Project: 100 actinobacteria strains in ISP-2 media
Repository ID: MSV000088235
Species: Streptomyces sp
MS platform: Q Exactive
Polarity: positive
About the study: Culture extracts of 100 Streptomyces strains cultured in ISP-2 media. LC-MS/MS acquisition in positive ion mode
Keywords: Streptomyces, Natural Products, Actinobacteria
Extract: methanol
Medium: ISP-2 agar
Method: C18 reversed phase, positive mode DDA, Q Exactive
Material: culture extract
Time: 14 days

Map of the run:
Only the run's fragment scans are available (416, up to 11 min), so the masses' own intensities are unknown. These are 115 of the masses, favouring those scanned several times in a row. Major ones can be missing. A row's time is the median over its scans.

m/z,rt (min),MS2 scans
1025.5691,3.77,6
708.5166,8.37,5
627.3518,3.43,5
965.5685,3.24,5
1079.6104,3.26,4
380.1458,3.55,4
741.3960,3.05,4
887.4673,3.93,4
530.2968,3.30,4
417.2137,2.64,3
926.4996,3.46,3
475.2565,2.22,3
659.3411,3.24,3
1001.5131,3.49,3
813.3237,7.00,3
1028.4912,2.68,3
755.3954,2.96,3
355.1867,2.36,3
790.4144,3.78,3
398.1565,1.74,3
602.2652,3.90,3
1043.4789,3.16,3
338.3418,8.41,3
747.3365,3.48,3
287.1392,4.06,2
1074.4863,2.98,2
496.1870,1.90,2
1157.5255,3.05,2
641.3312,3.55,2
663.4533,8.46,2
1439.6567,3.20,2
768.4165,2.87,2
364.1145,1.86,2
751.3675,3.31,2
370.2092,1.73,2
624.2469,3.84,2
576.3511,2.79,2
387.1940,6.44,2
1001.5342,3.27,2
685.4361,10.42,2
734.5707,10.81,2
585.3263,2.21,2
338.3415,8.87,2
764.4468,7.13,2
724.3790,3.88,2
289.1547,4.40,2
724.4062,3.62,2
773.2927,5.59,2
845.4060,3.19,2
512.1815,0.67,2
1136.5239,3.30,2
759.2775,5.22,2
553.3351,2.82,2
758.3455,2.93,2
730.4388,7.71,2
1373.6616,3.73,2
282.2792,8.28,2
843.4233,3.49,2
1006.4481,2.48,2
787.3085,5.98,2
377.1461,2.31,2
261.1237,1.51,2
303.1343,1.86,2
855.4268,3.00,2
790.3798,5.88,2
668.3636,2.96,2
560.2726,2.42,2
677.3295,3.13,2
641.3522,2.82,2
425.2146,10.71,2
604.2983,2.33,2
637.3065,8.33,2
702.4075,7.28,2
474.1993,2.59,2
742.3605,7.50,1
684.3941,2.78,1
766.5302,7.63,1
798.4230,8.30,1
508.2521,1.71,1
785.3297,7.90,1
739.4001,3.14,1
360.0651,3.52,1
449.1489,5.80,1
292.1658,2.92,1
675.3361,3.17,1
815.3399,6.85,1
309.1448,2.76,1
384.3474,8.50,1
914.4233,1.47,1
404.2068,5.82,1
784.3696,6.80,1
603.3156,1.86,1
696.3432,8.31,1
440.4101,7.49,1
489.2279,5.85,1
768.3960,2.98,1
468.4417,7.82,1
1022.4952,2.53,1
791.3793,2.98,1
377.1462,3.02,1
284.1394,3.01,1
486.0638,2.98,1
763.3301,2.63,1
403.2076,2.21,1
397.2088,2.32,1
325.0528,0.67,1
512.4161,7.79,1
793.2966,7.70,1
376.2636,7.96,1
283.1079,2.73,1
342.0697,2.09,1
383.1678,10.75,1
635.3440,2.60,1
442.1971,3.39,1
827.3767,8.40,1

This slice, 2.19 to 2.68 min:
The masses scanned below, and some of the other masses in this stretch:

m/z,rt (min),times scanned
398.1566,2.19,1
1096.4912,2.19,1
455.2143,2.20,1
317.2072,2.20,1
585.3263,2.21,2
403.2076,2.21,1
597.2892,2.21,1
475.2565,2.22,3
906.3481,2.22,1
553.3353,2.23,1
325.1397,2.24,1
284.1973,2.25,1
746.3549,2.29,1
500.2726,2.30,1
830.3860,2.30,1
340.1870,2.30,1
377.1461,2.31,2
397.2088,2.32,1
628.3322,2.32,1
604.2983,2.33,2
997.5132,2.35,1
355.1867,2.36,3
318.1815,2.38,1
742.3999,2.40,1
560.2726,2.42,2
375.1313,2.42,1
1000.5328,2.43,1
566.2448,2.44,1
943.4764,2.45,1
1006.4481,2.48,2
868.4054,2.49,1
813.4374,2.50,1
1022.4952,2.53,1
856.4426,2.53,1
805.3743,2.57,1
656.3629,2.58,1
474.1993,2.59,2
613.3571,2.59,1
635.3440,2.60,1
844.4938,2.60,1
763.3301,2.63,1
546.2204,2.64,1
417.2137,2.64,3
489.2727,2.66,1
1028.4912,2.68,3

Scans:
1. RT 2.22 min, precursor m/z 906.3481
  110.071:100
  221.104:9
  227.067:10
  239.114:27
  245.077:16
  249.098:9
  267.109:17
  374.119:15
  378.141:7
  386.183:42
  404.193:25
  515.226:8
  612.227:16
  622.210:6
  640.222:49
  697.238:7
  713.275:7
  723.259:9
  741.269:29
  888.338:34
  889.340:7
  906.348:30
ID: Likely formula C38H51N9O17 ([M+H]+, ion C38H52N9O17+).
Annotated peaks: 110.071: C5H8N3+ | 221.104: C10H13N4O2+ | 239.114: C10H15N4O3+ | 249.098: C11H13N4O3+ | 888.338: C38H50N9O16+ | 906.348: C38H52N9O17+ (precursor)

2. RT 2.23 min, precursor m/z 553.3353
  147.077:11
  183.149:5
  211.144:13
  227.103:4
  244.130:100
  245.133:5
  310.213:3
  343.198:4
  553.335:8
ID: [M+H]+ of C26H44N6O7; a weak lead is CC(C)CC(N)C(=O)N1CCCC1C(=O)NC(C(=O)N1CCCC1C(=O)NC(CCC(N)=O)C(=O)O)C(C)C or something close to it.
Annotated peaks: 147.077: C5H11N2O3+ | 183.149: C10H19N2O+ | 211.144: C11H19N2O2+ | 244.130: C10H18N3O4+ | 343.198: C15H27N4O5+ | 553.335: C26H45N6O7+ (precursor)

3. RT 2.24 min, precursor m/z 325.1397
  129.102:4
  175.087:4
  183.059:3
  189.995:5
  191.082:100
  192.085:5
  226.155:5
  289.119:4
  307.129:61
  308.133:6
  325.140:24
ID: Tentatively Quinoxalinedione + 2Methyl +, Cc1cc2[nH]c(=O)c(=O)n(CC(O)C(O)C(O)CO)c2cc1C (C15H20N2O6, [M+H]+).
Chance of each structure for C15H20N2O6 [M+H]+: Quinoxalinedione + 2Methyl +, Cc1cc2[nH]c(=O)c(=O)n(CC(O)C(O)C(O)CO)c2cc1C, p=0.57 | CC1NC(=O)c2ccccc2N(CC(O)C(O)C(O)CO)C1=O, p=0.04 | Cc1cc2[nH]c(=O)c(=O)[nH]c2c(CC(O)C(O)C(O)CO)c1C, p=0.04 | something else, p=0.35
Annotated peaks: 129.102: C6H13N2O+ | 191.082: C10H11N2O2+ | 289.119: C15H17N2O4+ | 307.129: C15H19N2O5+ | 325.140: C15H21N2O6+ (precursor)

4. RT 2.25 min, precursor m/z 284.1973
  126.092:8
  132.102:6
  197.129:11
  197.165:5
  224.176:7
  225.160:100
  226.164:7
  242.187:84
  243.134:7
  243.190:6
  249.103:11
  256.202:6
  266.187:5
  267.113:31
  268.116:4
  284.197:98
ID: Tentative composition C14H26N3O3+.
Annotated peaks: 126.092: C7H12NO+ | 132.102: C6H14NO2+ | 197.129: C10H17N2O2+ | 197.165: C11H21N2O+ | 224.176: C12H22N3O+ | 225.160: C12H21N2O2+ | 242.187: C12H24N3O2+ | 256.202: C13H26N3O2+ | 266.187: C14H24N3O2+ | 284.197: C14H26N3O3+ (precursor)

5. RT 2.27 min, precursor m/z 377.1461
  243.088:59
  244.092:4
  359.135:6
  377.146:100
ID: [M+H]+ of C17H20N4O6, probably Riboflavin, Cc1cc2nc3c(=O)[nH]c(=O)nc-3n(CC(O)C(O)C(O)CO)c2cc1C. Likely class: Pteridines and derivatives.
Chance of each structure for C17H20N4O6 [M+H]+: Riboflavin, Cc1cc2nc3c(=O)[nH]c(=O)nc-3n(CC(O)C(O)C(O)CO)c2cc1C, p=0.90 | something else, p=0.10
Annotated peaks: 243.088: C12H11N4O2+ from *n1c2nc(=O)[nH]c(=O)c-2nc2cc(C)c(C)cc21 | 359.135: C17H19N4O5+ | 377.146: C17H21N4O6+ (precursor)

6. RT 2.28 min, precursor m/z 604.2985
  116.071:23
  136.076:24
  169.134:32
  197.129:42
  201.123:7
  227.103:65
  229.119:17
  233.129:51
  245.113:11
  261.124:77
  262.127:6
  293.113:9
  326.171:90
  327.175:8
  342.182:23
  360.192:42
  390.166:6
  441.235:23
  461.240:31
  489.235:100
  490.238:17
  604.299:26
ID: [M+H]+ of C29H41N5O9; probably beta-casochemotide-1, CC(C)C(NC(=O)C1CCCN1C(=O)C(N)Cc1ccc(O)cc1)C(=O)NC(CCC(=O)O)C(=O)N1CCCC1C(=O)O or a near isomer. Likely class: Polypeptides.
Annotated peaks: 116.071: C5H10NO2+ | 136.076: C8H10NO+ | 169.134: C9H17N2O+ | 197.129: C10H17N2O2+ | 201.123: C9H17N2O3+ | 227.103: C10H15N2O4+ | 229.119: C10H17N2O4+ | 233.129: C13H17N2O2+ | 245.113: C10H17N2O5+ | 261.124: C14H17N2O3+ | 293.113: C14H17N2O5+ | 326.171: C15H24N3O5+ | 342.182: C19H24N3O3+ | 360.192: C19H26N3O4+ | 390.166: C19H24N3O6+ | 441.235: C20H33N4O7+ | 461.240: C23H33N4O6+ | 489.235: C24H33N4O7+ | 604.299: C29H42N5O9+ (precursor)

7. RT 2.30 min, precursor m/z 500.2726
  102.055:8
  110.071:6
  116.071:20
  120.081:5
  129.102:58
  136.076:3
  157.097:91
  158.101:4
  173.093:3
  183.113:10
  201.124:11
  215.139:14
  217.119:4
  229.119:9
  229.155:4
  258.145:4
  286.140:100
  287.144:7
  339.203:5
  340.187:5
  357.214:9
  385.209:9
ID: Tentative composition C22H38N5O8+.
Chance of each structure for C22H37N5O8 [M+H]+: CC(C)C(NC(=O)CNC(=O)CCC(N)C(=O)O)C(=O)NC(C(=O)N1CCCC1C(=O)O)C(C)C (in silico), p=0.10 | CC(C)C(NC(=O)C(NC(=O)C(CO)NC(=O)C1CCCN1)C(C)O)C(=O)N1CCCC1C(=O)O (in silico), p=0.03 | something else, p=0.87
Annotated peaks: 102.055: C4H8NO2+ | 110.071: C5H8N3+ | 116.071: C5H10NO2+ | 120.081: C8H10N+ | 129.102: C6H13N2O+ | 157.097: C7H13N2O2+ | 183.113: C9H15N2O2+ | 201.124: C9H17N2O3+ | 215.139: C10H19N2O3+ | 217.119: C9H17N2O4+ | 229.119: C10H17N2O4+ | 229.155: C11H21N2O3+ | 286.140: C12H20N3O5+ | 340.187: C16H26N3O5+ | 357.214: C16H29N4O5+ | 385.209: C17H29N4O6+

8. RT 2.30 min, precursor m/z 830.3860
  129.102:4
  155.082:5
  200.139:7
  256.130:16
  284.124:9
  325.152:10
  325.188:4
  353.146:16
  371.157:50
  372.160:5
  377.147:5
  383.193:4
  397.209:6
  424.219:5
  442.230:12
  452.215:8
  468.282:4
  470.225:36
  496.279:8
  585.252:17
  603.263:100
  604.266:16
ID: Tentative composition C34H56N9O15+.
Annotated peaks: 129.102: C6H13N2O+ | 155.082: C7H11N2O2+ | 200.139: C9H18N3O2+

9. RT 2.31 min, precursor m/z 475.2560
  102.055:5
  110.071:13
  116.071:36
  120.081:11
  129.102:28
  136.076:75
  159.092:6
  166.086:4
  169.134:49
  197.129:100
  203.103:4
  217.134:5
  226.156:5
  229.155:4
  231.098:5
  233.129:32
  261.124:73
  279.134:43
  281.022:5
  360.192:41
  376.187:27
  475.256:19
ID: Likely formula C24H34N4O6 ([M+H]+, ion C24H35N4O6+).
Chance of each structure for C24H34N4O6 [M+H]+: CC(C)C(N)C(=O)N1CCCC1C(=O)NC(Cc1ccc(O)cc1)C(=O)N1CCCC1C(=O)O (in silico), p=0.23 | something else, p=0.77
Annotated peaks: 102.055: C4H8NO2+ | 110.071: C5H8N3+ | 116.071: C5H10NO2+ | 120.081: C8H10N+ | 129.102: C6H13N2O+ | 136.076: C8H10NO+ | 159.092: C10H11N2+ | 166.086: C9H12NO2+ | 169.134: C9H17N2O+ | 197.129: C10H17N2O2+ | 203.103: C8H15N2O4+ | 217.134: C13H17N2O+ | 226.156: C11H20N3O2+ | 229.155: C11H21N2O3+ | 231.098: C9H15N2O5+ | 233.129: C13H17N2O2+ | 261.124: C14H17N2O3+ | 279.134: C14H19N2O4+ | 360.192: C19H26N3O4+ | 376.187: C19H26N3O5+ | 475.256: C24H35N4O6+ (precursor)

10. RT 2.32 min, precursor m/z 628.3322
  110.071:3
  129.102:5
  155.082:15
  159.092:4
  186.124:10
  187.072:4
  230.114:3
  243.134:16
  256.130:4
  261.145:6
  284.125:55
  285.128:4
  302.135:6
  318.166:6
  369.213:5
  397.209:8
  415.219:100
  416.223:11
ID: Likely formula C27H45N7O10 ([M+H]+, ion C27H46N7O10+).
Chance of each structure for C27H45N7O10 [M+H]+: CCC(C)C(NC(=O)C(CCC(=O)O)NC(=O)CNC(=O)C1CCCN1C(=O)C(NC(=O)C(N)CC(N)=O)C(C)C)C(=O)O (in silico), p=0.08 | CC(C)CC(NC(=O)C(CCC(=O)O)NC(=O)CNC(=O)C1CCCN1C(=O)C(NC(=O)C(N)CC(N)=O)C(C)C)C(=O)O (in silico), p=0.03 | something else, p=0.89
Annotated peaks: 129.102: C6H13N2O+ | 155.082: C7H11N2O2+ | 186.124: C8H16N3O2+ | 415.219: C18H31N4O7+

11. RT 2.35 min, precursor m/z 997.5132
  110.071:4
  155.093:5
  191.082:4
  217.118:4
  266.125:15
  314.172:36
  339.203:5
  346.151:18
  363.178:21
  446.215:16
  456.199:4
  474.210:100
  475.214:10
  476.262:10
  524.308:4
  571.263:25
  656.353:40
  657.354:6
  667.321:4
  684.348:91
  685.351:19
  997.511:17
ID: Likely formula C46H68N12O13 ([M+H]+, ion C46H69N12O13+).
Chance of each structure for C46H68N12O13 [M+H]+: CC(C)CC(NC(=O)C1CCCN1C(=O)C(CCC(N)=O)NC(=O)C(Cc1cnc[nH]1)NC(=O)C1CCCN1C(=O)C1CCC(=O)N1)C(=O)N1CCCC1C(=O)N1CCCC1C(=O)NC(C(=O)O)C(C)O (in silico), p=0.08 | CCC(C)C(NC(=O)C1CCCN1C(=O)C(CCC(N)=O)NC(=O)C(Cc1cnc[nH]1)NC(=O)C1CCCN1C(=O)C1CCC(=O)N1)C(=O)N1CCCC1C(=O)N1CCCC1C(=O)NC(C(=O)O)C(C)O (in silico), p=0.03 | something else, p=0.89
Annotated peaks: 110.071: C5H8N3+ | 155.093: C6H11N4O+ | 191.082: C10H11N2O2+ | 266.125: C11H16N5O3+ | 997.511: C46H69N12O13+ (precursor)

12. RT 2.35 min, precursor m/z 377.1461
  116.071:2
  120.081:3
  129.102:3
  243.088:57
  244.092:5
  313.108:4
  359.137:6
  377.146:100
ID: [M+H]+ of C17H20N4O6, probably Riboflavin, Cc1cc2nc3c(=O)[nH]c(=O)nc-3n(CC(O)C(O)C(O)CO)c2cc1C.
Chance of each structure for C17H20N4O6 [M+H]+: Riboflavin, Cc1cc2nc3c(=O)[nH]c(=O)nc-3n(CC(O)C(O)C(O)CO)c2cc1C, p=0.87 | something else, p=0.13
Annotated peaks: 120.081: C8H10N+ | 129.102: C6H13N2O+ | 243.088: C12H11N4O2+ from *n1c2nc(=O)[nH]c(=O)c-2nc2cc(C)c(C)cc21 | 359.137: C17H19N4O5+ | 377.146: C17H21N4O6+ (precursor)

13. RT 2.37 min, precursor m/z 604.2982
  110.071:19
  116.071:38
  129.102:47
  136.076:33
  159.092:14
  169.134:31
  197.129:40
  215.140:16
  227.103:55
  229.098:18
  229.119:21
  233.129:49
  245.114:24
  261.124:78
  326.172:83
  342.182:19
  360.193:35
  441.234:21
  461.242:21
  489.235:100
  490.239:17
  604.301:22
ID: [M+H]+ of C29H41N5O9; a weak lead is beta-casochemotide-1, CC(C)C(NC(=O)C1CCCN1C(=O)C(N)Cc1ccc(O)cc1)C(=O)NC(CCC(=O)O)C(=O)N1CCCC1C(=O)O or something close to it.
Chance of each structure for C29H41N5O9 [M+H]+: beta-casochemotide-1, CC(C)C(NC(=O)C1CCCN1C(=O)C(N)Cc1ccc(O)cc1)C(=O)NC(CCC(=O)O)C(=O)N1CCCC1C(=O)O, p=0.34 | something else, p=0.66
Annotated peaks: 110.071: C5H8N3+ | 116.071: C5H10NO2+ | 129.102: C6H13N2O+ | 136.076: C8H10NO+ | 159.092: C10H11N2+ | 169.134: C9H17N2O+ | 197.129: C10H17N2O2+ | 215.140: C10H19N2O3+ | 227.103: C10H15N2O4+ | 229.098: C13H13N2O2+ | 229.119: C10H17N2O4+ | 233.129: C13H17N2O2+ | 245.114: C10H17N2O5+ | 261.124: C14H17N2O3+ | 326.172: C15H24N3O5+ | 342.182: C19H24N3O3+ | 360.193: C19H26N3O4+ | 441.234: C20H33N4O7+ | 489.235: C24H33N4O7+ | 604.301: C29H42N5O9+ (precursor)

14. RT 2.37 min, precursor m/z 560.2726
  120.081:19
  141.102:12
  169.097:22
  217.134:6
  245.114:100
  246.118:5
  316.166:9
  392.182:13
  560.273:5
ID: [M+H]+ of C27H37N5O8; probably CC(N)C(=O)N1CCCC1C(=O)NC(Cc1ccccc1)C(=O)N1CCCC1C(=O)NC(CCC(=O)O)C(=O)O or a near isomer. Likely class: Polypeptides.
Annotated peaks: 120.081: C8H10N+ | 141.102: C7H13N2O+ | 169.097: C8H13N2O2+ | 217.134: C13H17N2O+ | 245.114: C10H17N2O5+ | 316.166: C17H22N3O3+ | 392.182: C19H26N3O6+ | 560.273: C27H38N5O8+ (precursor)

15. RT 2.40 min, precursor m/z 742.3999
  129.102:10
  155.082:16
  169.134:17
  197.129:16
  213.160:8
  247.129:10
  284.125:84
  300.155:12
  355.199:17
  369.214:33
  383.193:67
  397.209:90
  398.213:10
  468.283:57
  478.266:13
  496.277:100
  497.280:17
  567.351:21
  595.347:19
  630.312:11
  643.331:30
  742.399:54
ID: [M+H]+ of C33H55N7O12; a weak lead is CCC(C)C(NC(=O)C(CCC(=O)O)NC(=O)CNC(=O)C1CCCN1C(=O)C(N)C(C)C)C(=O)NC(C(=O)NC(CCC(=O)O)C(=O)O)C(C)C or something close to it.
Annotated peaks: 129.102: C6H13N2O+ | 155.082: C7H11N2O2+ | 169.134: C9H17N2O+ | 197.129: C10H17N2O2+ | 213.160: C11H21N2O2+ | 355.199: C16H27N4O5+ | 643.331: C28H47N6O11+ | 742.399: C33H56N7O12+ (precursor)

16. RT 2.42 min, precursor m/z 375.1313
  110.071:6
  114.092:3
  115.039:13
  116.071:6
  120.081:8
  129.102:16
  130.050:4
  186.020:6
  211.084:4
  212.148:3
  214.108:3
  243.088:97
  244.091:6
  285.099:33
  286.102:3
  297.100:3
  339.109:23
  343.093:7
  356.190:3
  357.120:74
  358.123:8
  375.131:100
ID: Tentative composition C17H19N4O6+. Likely class: Pteridines and derivatives.
Chance of each structure for C17H18N4O6 [M+H]+: Vitamin B2 aldehyde, Cc1cc2nc3c(=O)[nH]c(=O)nc-3n(CC(O)C(O)C(O)C=O)c2cc1C, p=0.33 | Cc1cc2nc3c(=O)[nH]c(=O)nc-3n(CC3OC(O)C(O)C3O)c2cc1C, p=0.13 | something else, p=0.54
Annotated peaks: 110.071: C5H8N3+ | 115.039: C5H7O3+ | 116.071: C5H10NO2+ | 120.081: C8H10N+ | 129.102: C6H13N2O+ | 130.050: C5H8NO3+ | 243.088: C12H11N4O2+ | 285.099: C14H13N4O3+ | 339.109: C17H15N4O4+ | 357.120: C17H17N4O5+ | 375.131: C17H19N4O6+ (precursor)

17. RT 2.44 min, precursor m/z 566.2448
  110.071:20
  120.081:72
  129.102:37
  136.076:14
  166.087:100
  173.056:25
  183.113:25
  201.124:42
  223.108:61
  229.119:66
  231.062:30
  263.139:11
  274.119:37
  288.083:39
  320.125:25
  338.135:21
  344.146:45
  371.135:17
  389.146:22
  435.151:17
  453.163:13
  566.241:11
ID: Likely formula C25H35N5O10 ([M+H]+, ion C25H36N5O10+). Likely class: Polypeptides.
Annotated peaks: 110.071: C5H8N3+ | 120.081: C8H10N+ | 129.102: C6H13N2O+ | 136.076: C8H10NO+ | 166.087: C9H12NO2+ | 173.056: C6H9N2O4+ | 183.113: C9H15N2O2+ | 201.124: C9H17N2O3+ | 223.108: C11H15N2O3+ | 229.119: C10H17N2O4+ | 231.062: C8H11N2O6+ | 263.139: C14H19N2O3+ | 274.119: C14H16N3O3+ | 288.083: C10H14N3O7+ | 320.125: C15H18N3O5+ | 338.135: C15H20N3O6+ | 344.146: C14H22N3O7+ | 435.151: C19H23N4O8+ | 566.241: C25H36N5O10+ (precursor)

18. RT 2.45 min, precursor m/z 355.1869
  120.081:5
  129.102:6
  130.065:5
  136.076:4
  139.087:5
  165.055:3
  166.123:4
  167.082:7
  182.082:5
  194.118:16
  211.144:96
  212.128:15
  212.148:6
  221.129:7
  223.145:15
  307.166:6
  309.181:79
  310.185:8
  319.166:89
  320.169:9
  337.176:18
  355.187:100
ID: [M+H]+ of C17H26N2O6; a weak lead is CC(C)CC1C(=O)N2CCCC2C2(O)OC(C(=O)O)(C(C)C)C(=O)N12 or something close to it.
Chance of each structure for C17H26N2O6 [M+H]+: CC(C)CC1C(=O)N2CCCC2C2(O)OC(C(=O)O)(C(C)C)C(=O)N12, p=0.27 | something else, p=0.73
Annotated peaks: 120.081: C8H10N+ | 129.102: C6H13N2O+ | 130.065: C9H8N+ | 136.076: C8H10NO+ | 139.087: C7H11N2O+ | 166.123: C10H16NO+ | 167.082: C8H11N2O2+ | 182.082: C9H12NO3+ | 194.118: C11H16NO2+ | 211.144: C11H19N2O2+ | 212.128: C11H18NO3+ | 221.129: C12H17N2O2+ | 223.145: C12H19N2O2+ | 307.166: C16H23N2O4+ | 309.181: C16H25N2O4+ | 319.166: C17H23N2O4+ | 337.176: C17H25N2O5+ | 355.187: C17H27N2O6+ (precursor)

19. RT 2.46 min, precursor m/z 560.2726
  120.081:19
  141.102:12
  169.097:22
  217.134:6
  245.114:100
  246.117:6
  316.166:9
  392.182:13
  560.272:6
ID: [M+H]+ of C27H37N5O8; probably CC(N)C(=O)N1CCCC1C(=O)NC(Cc1ccccc1)C(=O)N1CCCC1C(=O)NC(CCC(=O)O)C(=O)O or a near isomer.
Annotated peaks: 120.081: C8H10N+ | 141.102: C7H13N2O+ | 169.097: C8H13N2O2+ | 217.134: C13H17N2O+ | 245.114: C10H17N2O5+ | 316.166: C17H22N3O3+ | 392.182: C19H26N3O6+ | 560.272: C27H38N5O8+ (precursor)

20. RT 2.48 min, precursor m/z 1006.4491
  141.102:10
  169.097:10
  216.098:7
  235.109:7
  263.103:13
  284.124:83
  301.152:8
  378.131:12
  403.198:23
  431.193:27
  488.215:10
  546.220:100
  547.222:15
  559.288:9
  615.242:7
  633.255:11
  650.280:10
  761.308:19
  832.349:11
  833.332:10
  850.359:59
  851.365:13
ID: By mass alone: 141.102 C7H13N2O+.

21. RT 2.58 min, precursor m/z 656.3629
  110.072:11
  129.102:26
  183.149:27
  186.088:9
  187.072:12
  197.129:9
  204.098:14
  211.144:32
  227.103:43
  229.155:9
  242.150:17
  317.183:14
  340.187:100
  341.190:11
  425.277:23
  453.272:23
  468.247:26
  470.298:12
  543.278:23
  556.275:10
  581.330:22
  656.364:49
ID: Likely formula C29H49N7O10 ([M+H]+, ion C29H50N7O10+).
Annotated peaks: 110.072: C5H8N3+ | 129.102: C6H13N2O+ | 183.149: C10H19N2O+ | 186.088: C7H12N3O3+ | 187.072: C7H11N2O4+ | 197.129: C10H17N2O2+ | 204.098: C7H14N3O4+ | 211.144: C11H19N2O2+ | 229.155: C11H21N2O3+ | 242.150: C11H20N3O3+ | 317.183: C13H25N4O5+ | 581.330: C27H45N6O8+ | 656.364: C29H50N7O10+ (precursor)

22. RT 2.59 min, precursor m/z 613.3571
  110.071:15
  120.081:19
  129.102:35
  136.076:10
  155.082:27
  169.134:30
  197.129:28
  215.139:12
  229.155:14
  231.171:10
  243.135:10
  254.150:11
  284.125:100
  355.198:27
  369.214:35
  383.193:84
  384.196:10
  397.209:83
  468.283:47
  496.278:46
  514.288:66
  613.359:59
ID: Likely formula C28H48N6O9 ([M+H]+, ion C28H49N6O9+).
Annotated peaks: 110.071: C5H8N3+ | 120.081: C8H10N+ | 129.102: C6H13N2O+ | 136.076: C8H10NO+ | 155.082: C7H11N2O2+ | 169.134: C9H17N2O+ | 197.129: C10H17N2O2+ | 215.139: C10H19N2O3+ | 229.155: C11H21N2O3+ | 231.171: C11H23N2O3+ | 254.150: C12H20N3O3+ | 284.125: C12H18N3O5+ | 383.193: C17H27N4O6+ | 397.209: C18H29N4O6+ | 468.283: C22H38N5O6+ | 496.278: C23H38N5O7+ | 514.288: C23H40N5O8+ | 613.359: C28H49N6O9+ (precursor)

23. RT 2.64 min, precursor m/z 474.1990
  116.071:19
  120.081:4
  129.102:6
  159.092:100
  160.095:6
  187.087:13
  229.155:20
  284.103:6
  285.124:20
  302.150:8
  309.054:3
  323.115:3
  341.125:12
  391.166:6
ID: Likely formula C22H27N5O7 ([M+H]+, ion C22H28N5O7+). Likely class: Carboxylic acids and derivatives.
Chance of each structure for C22H27N5O7 [M+H]+: NCC(=O)NC(CC(=O)O)C(=O)NC(Cc1c[nH]c2ccccc12)C(=O)N1CCCC1C(=O)O (in silico), p=0.22 | something else, p=0.78
Annotated peaks: 116.071: C5H10NO2+ | 129.102: C6H13N2O+ | 159.092: C10H11N2+ | 187.087: C11H11N2O+ | 229.155: C11H21N2O3+ | 284.103: C15H14N3O3+ | 285.124: C16H17N2O3+ | 302.150: C16H20N3O3+ | 341.125: C17H17N4O4+

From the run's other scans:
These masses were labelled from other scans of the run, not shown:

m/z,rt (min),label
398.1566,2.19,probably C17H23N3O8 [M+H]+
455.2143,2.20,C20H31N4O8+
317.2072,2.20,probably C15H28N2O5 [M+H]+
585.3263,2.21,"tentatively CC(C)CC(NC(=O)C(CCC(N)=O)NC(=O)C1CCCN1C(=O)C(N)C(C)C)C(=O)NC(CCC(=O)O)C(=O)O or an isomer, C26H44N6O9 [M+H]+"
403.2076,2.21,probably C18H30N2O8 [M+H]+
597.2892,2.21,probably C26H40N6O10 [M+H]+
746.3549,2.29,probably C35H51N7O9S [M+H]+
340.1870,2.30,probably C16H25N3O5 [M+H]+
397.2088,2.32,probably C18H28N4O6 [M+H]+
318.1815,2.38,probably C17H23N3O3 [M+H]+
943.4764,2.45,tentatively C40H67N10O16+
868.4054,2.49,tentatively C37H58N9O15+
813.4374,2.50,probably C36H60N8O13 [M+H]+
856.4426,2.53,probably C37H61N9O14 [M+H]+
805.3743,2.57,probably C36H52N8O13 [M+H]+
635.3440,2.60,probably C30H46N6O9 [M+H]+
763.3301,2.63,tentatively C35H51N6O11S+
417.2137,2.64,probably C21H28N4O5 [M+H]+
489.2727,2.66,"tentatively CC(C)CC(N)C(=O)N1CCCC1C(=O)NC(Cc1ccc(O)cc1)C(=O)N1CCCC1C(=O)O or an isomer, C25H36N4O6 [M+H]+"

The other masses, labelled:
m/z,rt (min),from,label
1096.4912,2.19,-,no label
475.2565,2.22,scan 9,probably C24H34N4O6 [M+H]+
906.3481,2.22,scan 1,probably C38H51N9O17 [M+H]+
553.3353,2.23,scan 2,"tentatively CC(C)CC(N)C(=O)N1CCCC1C(=O)NC(C(=O)N1CCCC1C(=O)NC(CCC(N)=O)C(=O)O)C(C)C or an isomer, C26H44N6O7 [M+H]+"
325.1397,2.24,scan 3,"tentatively Quinoxalinedione + 2Methyl +, C15H20N2O6 [M+H]+"
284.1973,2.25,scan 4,tentatively C14H26N3O3+
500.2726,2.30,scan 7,tentatively C22H38N5O8+
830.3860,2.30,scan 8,tentatively C34H56N9O15+
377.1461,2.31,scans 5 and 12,"likely Riboflavin, C17H20N4O6 [M+H]+"
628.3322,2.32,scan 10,probably C27H45N7O10 [M+H]+
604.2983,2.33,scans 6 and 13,"likely beta-casochemotide-1 or an isomer, C29H41N5O9 [M+H]+"
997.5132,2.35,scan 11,probably C46H68N12O13 [M+H]+
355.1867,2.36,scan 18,"tentatively CC(C)CC1C(=O)N2CCCC2C2(O)OC(C(=O)O)(C(C)C)C(=O)N12 or an isomer, C17H26N2O6 [M+H]+"
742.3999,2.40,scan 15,"tentatively CCC(C)C(NC(=O)C(CCC(=O)O)NC(=O)CNC(=O)C1CCCN1C(=O)C(N)C(C)C)C(=O)NC(C(=O)NC(CCC(=O)O)C(=O)O)C(C)C or an isomer, C33H55N7O12 [M+H]+"
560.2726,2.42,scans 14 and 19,"likely CC(N)C(=O)N1CCCC1C(=O)NC(Cc1ccccc1)C(=O)N1CCCC1C(=O)NC(CCC(=O)O)C(=O)O or an isomer, C27H37N5O8 [M+H]+"
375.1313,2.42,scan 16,tentatively C17H19N4O6+
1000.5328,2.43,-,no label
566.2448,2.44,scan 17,probably C25H35N5O10 [M+H]+
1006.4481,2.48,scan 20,no label
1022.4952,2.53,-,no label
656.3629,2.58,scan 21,probably C29H49N7O10 [M+H]+
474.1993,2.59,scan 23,probably C22H27N5O7 [M+H]+
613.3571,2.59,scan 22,probably C28H48N6O9 [M+H]+
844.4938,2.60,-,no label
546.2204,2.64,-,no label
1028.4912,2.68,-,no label